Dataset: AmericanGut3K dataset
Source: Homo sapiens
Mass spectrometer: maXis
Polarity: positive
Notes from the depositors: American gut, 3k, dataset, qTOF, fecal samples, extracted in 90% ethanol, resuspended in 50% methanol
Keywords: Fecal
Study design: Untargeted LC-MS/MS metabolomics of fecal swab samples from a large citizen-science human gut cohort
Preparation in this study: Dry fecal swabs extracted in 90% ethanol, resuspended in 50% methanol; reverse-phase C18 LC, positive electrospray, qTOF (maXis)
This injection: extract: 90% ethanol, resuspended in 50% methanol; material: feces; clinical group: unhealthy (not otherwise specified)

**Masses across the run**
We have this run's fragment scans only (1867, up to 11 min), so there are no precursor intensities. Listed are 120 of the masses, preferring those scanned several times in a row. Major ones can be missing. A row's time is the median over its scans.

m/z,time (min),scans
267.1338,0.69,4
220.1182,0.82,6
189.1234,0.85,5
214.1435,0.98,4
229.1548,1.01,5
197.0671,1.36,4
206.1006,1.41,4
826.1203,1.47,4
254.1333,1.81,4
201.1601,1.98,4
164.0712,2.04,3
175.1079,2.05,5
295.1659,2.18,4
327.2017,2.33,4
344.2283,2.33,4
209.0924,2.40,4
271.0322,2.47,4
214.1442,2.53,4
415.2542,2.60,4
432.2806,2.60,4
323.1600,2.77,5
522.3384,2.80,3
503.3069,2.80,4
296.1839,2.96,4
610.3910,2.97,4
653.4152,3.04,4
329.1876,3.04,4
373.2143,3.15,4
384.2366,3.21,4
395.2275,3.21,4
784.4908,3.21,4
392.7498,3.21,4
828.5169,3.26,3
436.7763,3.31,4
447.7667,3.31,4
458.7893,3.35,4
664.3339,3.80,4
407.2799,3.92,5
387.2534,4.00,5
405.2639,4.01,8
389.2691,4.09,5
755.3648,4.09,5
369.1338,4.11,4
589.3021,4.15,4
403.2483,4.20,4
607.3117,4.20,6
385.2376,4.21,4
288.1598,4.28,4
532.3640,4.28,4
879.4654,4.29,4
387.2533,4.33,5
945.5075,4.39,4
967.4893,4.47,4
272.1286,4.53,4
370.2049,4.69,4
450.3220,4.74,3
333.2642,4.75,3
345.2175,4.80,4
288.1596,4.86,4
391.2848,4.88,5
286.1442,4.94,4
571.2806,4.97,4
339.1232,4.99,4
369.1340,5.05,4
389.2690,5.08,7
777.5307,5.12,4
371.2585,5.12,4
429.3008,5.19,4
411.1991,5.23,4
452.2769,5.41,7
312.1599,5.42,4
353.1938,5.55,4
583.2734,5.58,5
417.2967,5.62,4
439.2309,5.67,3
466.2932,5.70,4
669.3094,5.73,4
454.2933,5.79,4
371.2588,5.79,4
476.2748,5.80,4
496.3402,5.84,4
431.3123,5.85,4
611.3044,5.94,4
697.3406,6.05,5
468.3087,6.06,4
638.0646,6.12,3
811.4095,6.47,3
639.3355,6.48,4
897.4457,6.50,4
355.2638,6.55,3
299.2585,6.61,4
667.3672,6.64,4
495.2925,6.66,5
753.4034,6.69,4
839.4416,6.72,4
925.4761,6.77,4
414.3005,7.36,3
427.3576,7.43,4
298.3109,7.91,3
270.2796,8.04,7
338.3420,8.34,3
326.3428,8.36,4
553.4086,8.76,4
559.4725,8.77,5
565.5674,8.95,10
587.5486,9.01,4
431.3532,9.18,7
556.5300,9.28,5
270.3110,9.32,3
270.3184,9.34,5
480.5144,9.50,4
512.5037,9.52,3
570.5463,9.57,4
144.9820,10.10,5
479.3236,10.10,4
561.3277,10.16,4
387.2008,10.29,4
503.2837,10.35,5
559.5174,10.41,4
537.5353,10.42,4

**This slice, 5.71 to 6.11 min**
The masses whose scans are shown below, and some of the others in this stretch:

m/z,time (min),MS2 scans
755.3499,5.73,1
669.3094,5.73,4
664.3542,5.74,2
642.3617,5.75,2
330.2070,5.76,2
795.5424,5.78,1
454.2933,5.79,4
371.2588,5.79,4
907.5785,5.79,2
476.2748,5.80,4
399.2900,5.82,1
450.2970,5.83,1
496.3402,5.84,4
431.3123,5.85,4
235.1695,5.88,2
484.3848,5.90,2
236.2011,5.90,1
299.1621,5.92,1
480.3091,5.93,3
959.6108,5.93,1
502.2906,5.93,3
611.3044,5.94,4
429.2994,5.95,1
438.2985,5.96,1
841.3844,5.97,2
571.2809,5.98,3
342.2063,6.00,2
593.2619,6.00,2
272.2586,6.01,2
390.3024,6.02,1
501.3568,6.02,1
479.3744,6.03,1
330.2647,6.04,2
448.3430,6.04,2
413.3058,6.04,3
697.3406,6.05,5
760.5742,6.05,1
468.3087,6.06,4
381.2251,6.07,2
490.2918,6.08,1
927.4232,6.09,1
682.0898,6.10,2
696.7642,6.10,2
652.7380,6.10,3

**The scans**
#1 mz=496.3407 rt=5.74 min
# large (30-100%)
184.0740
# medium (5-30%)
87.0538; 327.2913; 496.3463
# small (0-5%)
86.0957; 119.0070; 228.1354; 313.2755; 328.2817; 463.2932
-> Composition C24H51NO7P+; not identified further. Likely class: Glycerophospholipids.
Annotated peaks: m/z 184.0740 C5H15NO4P+; m/z 327.2913 C23H37N+•

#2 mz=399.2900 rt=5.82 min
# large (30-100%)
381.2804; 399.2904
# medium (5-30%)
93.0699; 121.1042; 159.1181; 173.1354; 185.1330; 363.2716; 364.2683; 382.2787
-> Composition C26H39O3+; not identified further.

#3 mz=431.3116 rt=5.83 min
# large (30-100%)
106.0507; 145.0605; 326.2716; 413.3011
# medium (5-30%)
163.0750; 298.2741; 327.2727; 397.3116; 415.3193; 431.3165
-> Tentative composition C22H43N2O6+. This scan alone may not settle the call.

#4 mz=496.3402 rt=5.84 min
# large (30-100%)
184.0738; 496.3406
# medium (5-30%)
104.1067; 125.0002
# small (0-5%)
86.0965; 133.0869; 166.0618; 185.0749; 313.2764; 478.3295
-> lysophosphatidylcholine; LPC 16:0; C24H50NO7P; [M+H]+. Branching and the place of the chain on the backbone are not determined.
Annotated peaks: m/z 86.0965 C5H12N+; m/z 104.1067 C5H14NO+; m/z 125.0002 C2H6O4P+; m/z 184.0738 C5H15NO4P+; m/z 478.3295 C24H49NO6P+ (loss of H2O); m/z 496.3406 C24H51NO7P+ (precursor)

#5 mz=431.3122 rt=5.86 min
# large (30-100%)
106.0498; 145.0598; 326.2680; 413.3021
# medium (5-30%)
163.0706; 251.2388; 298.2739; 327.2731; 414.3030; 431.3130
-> Ion C22H43N2O6+, likely [M+H]+ of C22H42N2O6; structure open. Likely class: Carboxylic acids and derivatives.
Ranked candidates for C22H42N2O6 [M+H]+: N-3-hydroxy-13-methyl-hexadecanoyl glycyl-serine, CC(C)CCCCCCCCCCCC(O)CC(=O)NCC(=O)NC(CO)C(=O)O (0.46); CCCCCCCCCCCCCCC(O)CC(=O)NCC(=O)NC(CO)C(=O)O (in silico) (0.04); other (0.50)
Annotated peaks: m/z 106.0498 C3H8NO3+; m/z 145.0598 C5H9N2O3+; m/z 163.0706 C5H11N2O4+; m/z 298.2739 C18H36NO2+; m/z 326.2680 C19H36NO3+; m/z 413.3021 C22H41N2O5+ (loss of H2O); m/z 431.3130 C22H43N2O6+ (precursor)

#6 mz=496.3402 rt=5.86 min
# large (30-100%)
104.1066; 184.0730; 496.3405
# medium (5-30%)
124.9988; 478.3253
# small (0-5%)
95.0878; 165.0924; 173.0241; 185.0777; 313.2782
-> lysophosphatidylcholine; LPC 16:0; C24H50NO7P; [M+H]+. The spectrum gives chain length, not branching or attachment site.
Annotated peaks: m/z 104.1066 C5H14NO+; m/z 124.9988 C2H6O4P+; m/z 184.0730 C5H15NO4P+; m/z 496.3405 C24H51NO7P+ (precursor)

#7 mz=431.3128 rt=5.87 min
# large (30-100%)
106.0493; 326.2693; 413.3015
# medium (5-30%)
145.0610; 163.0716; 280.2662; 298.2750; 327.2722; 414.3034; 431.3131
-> Ion C22H43N2O6+, likely [M+H]+ of C22H42N2O6; structure open. Likely class: Carboxylic acids and derivatives.
Ranked candidates for C22H42N2O6 [M+H]+: N-3-hydroxy-13-methyl-hexadecanoyl glycyl-serine, CC(C)CCCCCCCCCCCC(O)CC(=O)NCC(=O)NC(CO)C(=O)O (0.46); CCCCCCCCCCCCCCC(O)CC(=O)NCC(=O)NC(CO)C(=O)O (in silico) (0.04); other (0.50)
Annotated peaks: m/z 106.0493 C3H8NO3+; m/z 145.0610 C5H9N2O3+; m/z 163.0716 C5H11N2O4+; m/z 298.2750 C18H36NO2+; m/z 326.2693 C19H36NO3+; m/z 413.3015 C22H41N2O5+ (loss of H2O); m/z 431.3131 C22H43N2O6+ (precursor)

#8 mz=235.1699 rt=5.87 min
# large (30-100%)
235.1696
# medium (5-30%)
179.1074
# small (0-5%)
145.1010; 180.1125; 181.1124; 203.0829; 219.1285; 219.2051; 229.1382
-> Ion C15H23O2+, likely [M+H]+ of C15H22O2; structure open. This scan alone may not settle the call.
Annotated peaks: m/z 145.1010 C11H13+ (loss of C4H10O2); m/z 179.1074 C11H15O2+ (loss of C4H8); m/z 235.1696 C15H23O2+ (precursor)

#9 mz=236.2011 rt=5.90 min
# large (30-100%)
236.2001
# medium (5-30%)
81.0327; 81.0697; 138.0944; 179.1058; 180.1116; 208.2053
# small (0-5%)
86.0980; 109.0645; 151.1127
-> Ion C15H26NO+, likely [M+H]+ of C15H25NO; structure open.
Annotated peaks: m/z 81.0327 C5H5O+; m/z 81.0697 C6H9+; m/z 109.0645 C7H9O+; m/z 151.1127 C10H15O+ (loss of C5H11N); m/z 208.2053 C14H26N+ (loss of CO); m/z 236.2001 C15H26NO+ (precursor)

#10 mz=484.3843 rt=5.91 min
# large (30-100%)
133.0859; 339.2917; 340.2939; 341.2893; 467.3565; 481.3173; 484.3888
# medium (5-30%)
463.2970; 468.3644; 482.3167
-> Losses from the precursor: NH3 to 467.3565. By mass alone: 133.0859 C6H13O3+. No formula scored well. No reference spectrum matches.

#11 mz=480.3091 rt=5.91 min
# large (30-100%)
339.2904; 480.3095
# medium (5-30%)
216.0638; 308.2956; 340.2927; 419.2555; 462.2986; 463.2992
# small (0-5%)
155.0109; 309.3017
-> Level 3: LPE 18:1 | C23H46NO7P | [M+H]+.
Annotated peaks: m/z 216.0638 C5H15NO6P+; m/z 308.2956 C20H38NO+; m/z 339.2904 C21H39O3+; m/z 419.2555 C21H40O6P+ (loss of C2H7NO); m/z 462.2986 C23H45NO6P+ (loss of H2O); m/z 480.3095 C23H47NO7P+ (precursor)

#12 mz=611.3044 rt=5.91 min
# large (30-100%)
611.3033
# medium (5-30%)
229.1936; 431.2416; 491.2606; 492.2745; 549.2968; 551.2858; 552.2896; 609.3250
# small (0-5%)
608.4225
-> Tentative composition C29H48NaO12+. This scan alone may not settle the call.
Annotated peaks: m/z 431.2416 C23H36NaO6+; m/z 491.2606 C25H40NaO8+; m/z 551.2858 C29H43O10+; m/z 611.3033 C29H48NaO12+ (precursor)

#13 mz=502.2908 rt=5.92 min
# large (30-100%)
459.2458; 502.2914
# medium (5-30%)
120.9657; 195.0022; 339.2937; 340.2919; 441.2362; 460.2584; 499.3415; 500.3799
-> Appears at about the same time as scan 11, and the two masses fit one molecule, C23H46NO7P, as [M+H]+ there and [M+Na]+ here. That would make the ion C23H46NNaO7P+.

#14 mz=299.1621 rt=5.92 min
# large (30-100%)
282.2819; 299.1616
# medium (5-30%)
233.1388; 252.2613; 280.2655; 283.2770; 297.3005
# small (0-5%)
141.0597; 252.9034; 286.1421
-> Tentative composition C12H28O6P+. May be an in-source fragment.

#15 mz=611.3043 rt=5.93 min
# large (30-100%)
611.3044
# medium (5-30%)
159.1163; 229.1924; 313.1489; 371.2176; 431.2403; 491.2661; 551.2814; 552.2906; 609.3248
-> Tentative composition C29H48NaO12+. This scan alone may not settle the call.
Annotated peaks: m/z 159.1163 C12H15+; m/z 313.1489 C12H25O9+; m/z 431.2403 C23H36NaO6+; m/z 551.2814 C27H44NaO10+ (loss of C2H4O2); m/z 552.2906 C27H45NaO10+•; m/z 611.3044 C29H48NaO12+ (precursor)

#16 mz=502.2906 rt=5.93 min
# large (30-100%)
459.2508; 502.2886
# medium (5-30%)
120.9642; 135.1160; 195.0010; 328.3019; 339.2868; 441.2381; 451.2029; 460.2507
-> Appears at about the same time as scan 11, and together they fit one molecule, C23H46NO7P, as [M+H]+ there and [M+Na]+ here. So this ion is probably C23H46NNaO7P+.

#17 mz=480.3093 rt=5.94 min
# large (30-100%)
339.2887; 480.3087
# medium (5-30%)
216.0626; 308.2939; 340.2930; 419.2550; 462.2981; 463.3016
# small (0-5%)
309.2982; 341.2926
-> [M+H]+ of LPE 18:1, C23H46NO7P (rule-based lipid annotation).
Annotated peaks: m/z 216.0626 C5H15NO6P+; m/z 308.2939 C20H38NO+; m/z 339.2887 C21H39O3+; m/z 419.2550 C21H40O6P+ (loss of C2H7NO); m/z 462.2981 C23H45NO6P+ (loss of H2O); m/z 480.3087 C23H47NO7P+ (precursor)

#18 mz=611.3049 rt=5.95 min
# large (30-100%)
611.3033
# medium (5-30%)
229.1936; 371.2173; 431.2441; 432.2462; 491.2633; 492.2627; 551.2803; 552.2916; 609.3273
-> Tentative composition C29H48NaO12+. This scan alone may not settle the call.

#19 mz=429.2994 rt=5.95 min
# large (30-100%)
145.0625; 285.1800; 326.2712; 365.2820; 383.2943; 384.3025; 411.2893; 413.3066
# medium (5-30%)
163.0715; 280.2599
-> Composition C27H41O4+; not identified further. This scan alone may not settle the call.

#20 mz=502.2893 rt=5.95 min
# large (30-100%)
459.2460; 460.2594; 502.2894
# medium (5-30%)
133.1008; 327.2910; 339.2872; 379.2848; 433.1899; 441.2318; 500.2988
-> Comes out with scan 11, and together they fit one molecule, C23H46NO7P, as [M+H]+ there and [M+Na]+ here. So this ion is probably C23H46NNaO7P+.

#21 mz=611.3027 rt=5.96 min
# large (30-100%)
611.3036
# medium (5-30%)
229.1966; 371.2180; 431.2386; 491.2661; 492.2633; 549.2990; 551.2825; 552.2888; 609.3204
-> Tentative composition C29H48NaO12+. This scan alone may not settle the call.

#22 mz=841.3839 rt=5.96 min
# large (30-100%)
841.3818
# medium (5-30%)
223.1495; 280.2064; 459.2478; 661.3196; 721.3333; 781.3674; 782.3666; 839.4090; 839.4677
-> Tentative composition C41H54N8NaO10+. This scan alone may not settle the call.
Annotated peaks: m/z 280.2064 C20H26N+; m/z 781.3674 C41H49N8O8+; m/z 841.3818 C41H54N8NaO10+ (precursor)

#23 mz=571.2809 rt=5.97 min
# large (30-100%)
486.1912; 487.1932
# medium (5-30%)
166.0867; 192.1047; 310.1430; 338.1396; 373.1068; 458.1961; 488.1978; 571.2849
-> Tentatively O=C(C1C=CC(c2ccc3c(c2)OCO3)C(C=Cc2ccc3c(c2)OCO3)C1C(=O)N1CCCCC1)N1CCCCC1 or a related isomer (C34H38N2O6, [M+H]+). Likely class: Benzodioxoles.
Ranked candidates for C34H38N2O6 [M+H]+: O=C(C1C=CC(c2ccc3c(c2)OCO3)C(C=Cc2ccc3c(c2)OCO3)C1C(=O)N1CCCCC1)N1CCCCC1 (0.29); O=C(C1C=CC(c2ccc3c(c2)OCO3)C(C(=O)N2CCCCC2)C1C=Cc1ccc2c(c1)OCO2)N1CCCCC1 (0.13); Pipercyclobutanamide A(rel), O=C(C=CC1C(C=Cc2ccc3c(c2)OCO3)C(C(=O)N2CCCCC2)C1c1ccc2c(c1)OCO2)N1CCCCC1 (0.05); O=C(C=CC1C(c2ccc3c(c2)OCO3)C=CC(C(=O)N2CCCCC2)C1c1ccc2c(c1)OCO2)N1CCCCC1 (0.05); O=C(C1C(C=Cc2ccc3c(c2)OCO3)C(C=Cc2ccc3c(c2)OCO3)C1C(=O)N1CCCCC1)N1CCCCC1 (0.03); other (0.45)
Annotated peaks: m/z 166.0867 C9H12NO2+; m/z 310.1430 C19H20NO3+; m/z 338.1396 C20H20NO4+; m/z 373.1068 C23H17O5+; m/z 458.1961 C28H28NO5+; m/z 486.1912 C29H28NO6+ (loss of C5H11N); m/z 571.2849 C34H39N2O6+ (precursor)

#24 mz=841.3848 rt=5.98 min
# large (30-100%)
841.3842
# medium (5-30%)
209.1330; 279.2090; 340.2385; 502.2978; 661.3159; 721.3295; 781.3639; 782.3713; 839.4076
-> Tentative composition C41H54N8NaO10+. This scan alone may not settle the call.
Annotated peaks: m/z 209.1330 C16H17+; m/z 340.2385 C21H30N3O+; m/z 661.3159 C29H46N6NaO10+; m/z 781.3639 C39H50N8NaO8+ (loss of C2H4O2); m/z 841.3842 C41H54N8NaO10+ (precursor)

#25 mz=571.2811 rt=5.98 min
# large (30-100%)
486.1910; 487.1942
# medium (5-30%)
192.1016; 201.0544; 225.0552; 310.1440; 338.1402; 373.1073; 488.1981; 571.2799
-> Tentatively O=C(C1C=CC(c2ccc3c(c2)OCO3)C(C=Cc2ccc3c(c2)OCO3)C1C(=O)N1CCCCC1)N1CCCCC1 or a related isomer (C34H38N2O6, [M+H]+). Likely class: Benzodioxoles.
Ranked candidates for C34H38N2O6 [M+H]+: O=C(C1C=CC(c2ccc3c(c2)OCO3)C(C=Cc2ccc3c(c2)OCO3)C1C(=O)N1CCCCC1)N1CCCCC1 (0.29); O=C(C1C=CC(c2ccc3c(c2)OCO3)C(C(=O)N2CCCCC2)C1C=Cc1ccc2c(c1)OCO2)N1CCCCC1 (0.13); Pipercyclobutanamide A(rel), O=C(C=CC1C(C=Cc2ccc3c(c2)OCO3)C(C(=O)N2CCCCC2)C1c1ccc2c(c1)OCO2)N1CCCCC1 (0.05); O=C(C=CC1C(c2ccc3c(c2)OCO3)C=CC(C(=O)N2CCCCC2)C1c1ccc2c(c1)OCO2)N1CCCCC1 (0.05); O=C(C1C(C=Cc2ccc3c(c2)OCO3)C(C=Cc2ccc3c(c2)OCO3)C1C(=O)N1CCCCC1)N1CCCCC1 (0.03); other (0.45)
Annotated peaks: m/z 192.1016 C11H14NO2+; m/z 201.0544 C12H9O3+; m/z 225.0552 C14H9O3+; m/z 310.1440 C19H20NO3+; m/z 373.1073 C23H17O5+; m/z 486.1910 C29H28NO6+ (loss of C5H11N); m/z 571.2799 C34H39N2O6+ (precursor)

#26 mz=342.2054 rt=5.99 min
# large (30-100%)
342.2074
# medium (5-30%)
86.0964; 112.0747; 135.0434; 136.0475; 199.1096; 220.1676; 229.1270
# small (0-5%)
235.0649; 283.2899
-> Composition C21H28NO3+; not identified further. This scan alone may not settle the call.

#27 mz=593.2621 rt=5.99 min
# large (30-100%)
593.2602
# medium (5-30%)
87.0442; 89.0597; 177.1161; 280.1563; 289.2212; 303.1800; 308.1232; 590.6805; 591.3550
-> Comes out with scan 23, and the two masses fit one molecule, C34H38N2O6, as [M+H]+ there and [M+Na]+ here. So this ion is probably C34H38N2NaO6+.
Annotated peaks: m/z 87.0442 C4H7O2+; m/z 280.1563 C18H20N2O+•; m/z 303.1800 C15H27O6+; m/z 308.1232 C14H21NaO6+•; m/z 593.2602 C34H38N2NaO6+ (precursor)

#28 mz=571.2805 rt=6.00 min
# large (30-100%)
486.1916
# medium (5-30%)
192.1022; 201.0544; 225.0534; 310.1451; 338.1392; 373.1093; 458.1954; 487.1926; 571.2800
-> Tentatively O=C(C1C=CC(c2ccc3c(c2)OCO3)C(C=Cc2ccc3c(c2)OCO3)C1C(=O)N1CCCCC1)N1CCCCC1 or a related isomer (C34H38N2O6, [M+H]+). Likely class: Benzodioxoles.
Ranked candidates for C34H38N2O6 [M+H]+: O=C(C1C=CC(c2ccc3c(c2)OCO3)C(C=Cc2ccc3c(c2)OCO3)C1C(=O)N1CCCCC1)N1CCCCC1 (0.29); O=C(C1C=CC(c2ccc3c(c2)OCO3)C(C(=O)N2CCCCC2)C1C=Cc1ccc2c(c1)OCO2)N1CCCCC1 (0.13); Pipercyclobutanamide A(rel), O=C(C=CC1C(C=Cc2ccc3c(c2)OCO3)C(C(=O)N2CCCCC2)C1c1ccc2c(c1)OCO2)N1CCCCC1 (0.05); O=C(C=CC1C(c2ccc3c(c2)OCO3)C=CC(C(=O)N2CCCCC2)C1c1ccc2c(c1)OCO2)N1CCCCC1 (0.05); O=C(C1C(C=Cc2ccc3c(c2)OCO3)C(C=Cc2ccc3c(c2)OCO3)C1C(=O)N1CCCCC1)N1CCCCC1 (0.03); other (0.45)
Annotated peaks: m/z 192.1022 C11H14NO2+; m/z 201.0544 C12H9O3+; m/z 338.1392 C20H20NO4+; m/z 458.1954 C28H28NO5+; m/z 486.1916 C29H28NO6+ (loss of C5H11N); m/z 571.2800 C34H39N2O6+ (precursor)

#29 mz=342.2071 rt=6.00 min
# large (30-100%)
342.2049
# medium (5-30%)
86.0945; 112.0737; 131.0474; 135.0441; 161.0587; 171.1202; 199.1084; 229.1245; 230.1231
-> Composition C21H28NO3+; not identified further.

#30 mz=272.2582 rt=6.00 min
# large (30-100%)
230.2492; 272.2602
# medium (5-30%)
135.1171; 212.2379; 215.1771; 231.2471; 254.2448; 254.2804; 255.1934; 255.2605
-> Losses from the precursor: C2H4O2 to 212.2379. No formula scored well. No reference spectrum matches.

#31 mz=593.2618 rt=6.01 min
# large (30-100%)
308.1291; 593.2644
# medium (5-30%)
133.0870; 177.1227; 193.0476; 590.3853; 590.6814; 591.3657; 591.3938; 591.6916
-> Comes out with scan 23, and the two masses fit one molecule, C34H38N2O6, as [M+H]+ there and [M+Na]+ here. The ion is then C34H38N2NaO6+.

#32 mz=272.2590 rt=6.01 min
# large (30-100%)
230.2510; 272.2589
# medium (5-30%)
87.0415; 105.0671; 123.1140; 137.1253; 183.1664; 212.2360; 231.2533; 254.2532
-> Composition C16H34NO2+; not identified further. This scan alone may not settle the call.

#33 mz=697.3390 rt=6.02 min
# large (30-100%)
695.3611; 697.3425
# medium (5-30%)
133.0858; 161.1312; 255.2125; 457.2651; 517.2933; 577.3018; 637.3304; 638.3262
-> Tentative composition C33H54NaO14+. This scan alone may not settle the call.

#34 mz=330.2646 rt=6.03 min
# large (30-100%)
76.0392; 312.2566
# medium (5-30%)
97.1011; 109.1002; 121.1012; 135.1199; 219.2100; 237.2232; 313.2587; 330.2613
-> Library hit: 3-hydroxyhexadecanoyl glycine; C18H35NO4; [M+H]+; C(C(=O)NCC(=O)O)C(O)CCCCCCCCCCCCC. The spectrum does not place double bonds or branches. Class: Organic acids and derivatives > Carboxylic acids and derivatives.
Annotated peaks: m/z 76.0392 C2H6NO2+; m/z 97.1011 C7H13+; m/z 109.1002 C8H13+; m/z 121.1012 C9H13+; m/z 219.2100 C16H27+; m/z 330.2613 C18H36NO4+ (precursor)

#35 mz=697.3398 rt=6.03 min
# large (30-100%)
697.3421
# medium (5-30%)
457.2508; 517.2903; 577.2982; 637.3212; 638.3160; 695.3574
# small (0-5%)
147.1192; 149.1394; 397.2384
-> Tentative composition C33H54NaO14+. This scan alone may not settle the call.
Annotated peaks: m/z 577.2982 C29H46NaO10+; m/z 697.3421 C33H54NaO14+ (precursor)

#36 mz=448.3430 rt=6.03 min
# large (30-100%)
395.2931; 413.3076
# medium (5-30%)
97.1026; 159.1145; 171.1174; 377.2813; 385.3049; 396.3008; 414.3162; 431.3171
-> Tentative composition C27H46NO4+.

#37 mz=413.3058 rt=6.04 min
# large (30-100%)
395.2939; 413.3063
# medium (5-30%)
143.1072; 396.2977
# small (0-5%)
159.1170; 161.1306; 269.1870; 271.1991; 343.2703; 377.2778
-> Composition C27H41O3+; not identified further. Likely class: Steroids and steroid derivatives.
Ranked candidates for C27H40O3 [M+H]+: CC(CO)CC1=C2CC3C4CC=C5CC(O)CCC5(C)C4CCC3(C)C2C(C)C1=O (0.10); CC1=C(C=CC2=CCCC3(C)C2CCC3C(C)C=CC(O)C2CC2)CC(O)CC1O (0.03); other (0.87)
Annotated peaks: m/z 143.1072 C8H15O2+; m/z 159.1170 C12H15+; m/z 395.2939 C27H39O2+ (loss of H2O); m/z 413.3063 C27H41O3+ (precursor)

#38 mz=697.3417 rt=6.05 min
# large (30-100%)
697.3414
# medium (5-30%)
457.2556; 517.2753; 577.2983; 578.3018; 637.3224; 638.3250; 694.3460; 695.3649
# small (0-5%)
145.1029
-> Tentative composition C33H54NaO14+. This scan alone may not settle the call.
Annotated peaks: m/z 457.2556 C25H38NaO6+; m/z 517.2753 C27H42NaO8+; m/z 577.2983 C29H46NaO10+; m/z 637.3224 C33H49O12+; m/z 697.3414 C33H54NaO14+ (precursor)

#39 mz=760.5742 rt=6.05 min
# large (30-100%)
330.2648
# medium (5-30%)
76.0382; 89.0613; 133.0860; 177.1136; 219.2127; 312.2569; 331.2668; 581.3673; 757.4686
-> By mass alone: 133.0860 C6H13O3+. No formula scored well. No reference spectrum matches.

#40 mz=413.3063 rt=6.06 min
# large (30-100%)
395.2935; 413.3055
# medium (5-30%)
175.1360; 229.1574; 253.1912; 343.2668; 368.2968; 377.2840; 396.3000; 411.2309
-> Composition C27H41O3+; not identified further. This scan alone may not settle the call.

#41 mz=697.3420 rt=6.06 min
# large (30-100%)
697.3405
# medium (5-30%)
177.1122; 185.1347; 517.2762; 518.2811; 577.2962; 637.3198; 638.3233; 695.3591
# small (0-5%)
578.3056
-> Tentative composition C33H54NaO14+. This scan alone may not settle the call.
Annotated peaks: m/z 177.1122 C8H17O4+; m/z 517.2762 C27H42NaO8+; m/z 577.2962 C29H46NaO10+; m/z 578.3056 C29H47NaO10+•; m/z 637.3198 C31H50NaO12+ (loss of C2H4O2); m/z 697.3405 C33H54NaO14+ (precursor)

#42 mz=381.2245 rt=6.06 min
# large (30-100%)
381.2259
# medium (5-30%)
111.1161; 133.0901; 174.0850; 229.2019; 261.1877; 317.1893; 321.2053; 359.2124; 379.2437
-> Tentative composition C19H34NaO6+. This scan alone may not settle the call.

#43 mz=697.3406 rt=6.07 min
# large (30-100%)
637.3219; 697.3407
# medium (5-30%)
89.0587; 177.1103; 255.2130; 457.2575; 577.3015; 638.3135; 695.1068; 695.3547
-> Tentative composition C33H54NaO14+. This scan alone may not settle the call.
Annotated peaks: m/z 89.0587 C4H9O2+; m/z 457.2575 C25H38NaO6+; m/z 577.3015 C31H45O10+; m/z 637.3219 C33H49O12+; m/z 697.3407 C33H54NaO14+ (precursor)

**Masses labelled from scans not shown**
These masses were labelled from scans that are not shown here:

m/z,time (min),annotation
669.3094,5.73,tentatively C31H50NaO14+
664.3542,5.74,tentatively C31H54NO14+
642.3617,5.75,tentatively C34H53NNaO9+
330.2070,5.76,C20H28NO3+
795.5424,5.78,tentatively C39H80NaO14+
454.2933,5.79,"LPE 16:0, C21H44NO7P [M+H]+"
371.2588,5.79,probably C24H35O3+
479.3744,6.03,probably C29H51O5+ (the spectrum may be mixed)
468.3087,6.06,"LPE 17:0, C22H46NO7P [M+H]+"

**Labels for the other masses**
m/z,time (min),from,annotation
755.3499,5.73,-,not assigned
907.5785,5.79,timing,probably [2M+H]+ of the molecule that gives 454.2933 (LPE 16:0)
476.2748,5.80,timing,probably [M+Na]+ of the molecule that gives 454.2933 (LPE 16:0)
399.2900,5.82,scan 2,probably C26H39O3+
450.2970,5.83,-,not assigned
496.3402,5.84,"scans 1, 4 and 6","LPC 16:0, C24H50NO7P [M+H]+"
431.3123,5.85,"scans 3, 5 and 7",probably C22H42N2O6 [M+H]+
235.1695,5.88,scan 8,probably C15H22O2 [M+H]+
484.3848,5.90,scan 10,not assigned
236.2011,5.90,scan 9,probably C15H25NO [M+H]+
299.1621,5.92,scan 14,tentatively C12H28O6P+
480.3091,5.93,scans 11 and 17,"LPE 18:1, C23H46NO7P [M+H]+"
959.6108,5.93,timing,probably [2M+H]+ of the molecule that gives 480.3091 (LPE 18:1)
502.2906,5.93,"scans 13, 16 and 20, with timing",probably [M+Na]+ of the molecule that gives 480.3091 (LPE 18:1)
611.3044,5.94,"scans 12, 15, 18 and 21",tentatively C29H48NaO12+
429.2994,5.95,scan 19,probably C27H41O4+
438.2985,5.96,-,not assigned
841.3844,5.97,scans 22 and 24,tentatively C41H54N8NaO10+
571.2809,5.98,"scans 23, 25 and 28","tentatively O=C(C1C=CC(c2ccc3c(c2)OCO3)C(C=Cc2ccc3c(c2)OCO3)C1C(=O)N1CCCCC1)N1CCCCC1 or an isomer, C34H38N2O6 [M+H]+"
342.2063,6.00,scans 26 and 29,probably C21H28NO3+
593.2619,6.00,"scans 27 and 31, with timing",probably [M+Na]+ of the molecule that gives 571.2809 (C34H38N2O6)
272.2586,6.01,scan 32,probably C16H34NO2+
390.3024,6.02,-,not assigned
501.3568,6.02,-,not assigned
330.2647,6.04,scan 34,"putatively 3-hydroxyhexadecanoyl glycine or an isomer, C18H35NO4 [M+H]+"
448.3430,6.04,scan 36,tentatively C27H46NO4+
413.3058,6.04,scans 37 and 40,C27H41O3+
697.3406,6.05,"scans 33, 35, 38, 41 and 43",tentatively C33H54NaO14+
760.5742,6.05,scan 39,not assigned
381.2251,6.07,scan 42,tentatively C19H34NaO6+
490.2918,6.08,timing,probably [M+Na]+ of the molecule that gives 468.3087 (LPE 17:0)
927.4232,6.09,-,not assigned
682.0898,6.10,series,"likely a PEG-type polymer or detergent, in a series 44.026 Da apart in neutral mass"
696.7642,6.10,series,"likely a PEG-type polymer or detergent, in a series 44.026 Da apart in neutral mass"
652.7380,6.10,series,"likely a PEG-type polymer or detergent, in a series 44.026 Da apart in neutral mass"

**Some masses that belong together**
- At 5.79 min, 3 masses probably come from one molecule, LPE 16:0 (C21H44NO7P): 454.2933 [M+H]+, 476.2748 [M+Na]+ and 907.5785 [2M+H]+.
- At 5.93 min, 3 masses probably come from one molecule, LPE 18:1 (C23H46NO7P): 480.3091 [M+H]+, 502.2906 [M+Na]+ and 959.6108 [2M+H]+.
- At 5.98 min, 2 masses probably come from one molecule, tentatively O=C(C1C=CC(c2ccc3c(c2)OCO3)C(C=Cc2ccc3c(c2)OCO3)C1C(=O)N1CCCCC1)N1CCCCC1 or an isomer (C34H38N2O6): 571.2809 [M+H]+ and 593.2619 [M+Na]+.
- At 6.06 min, 2 masses probably come from one molecule, LPE 17:0 (C22H46NO7P): 468.3087 [M+H]+ and 490.2918 [M+Na]+.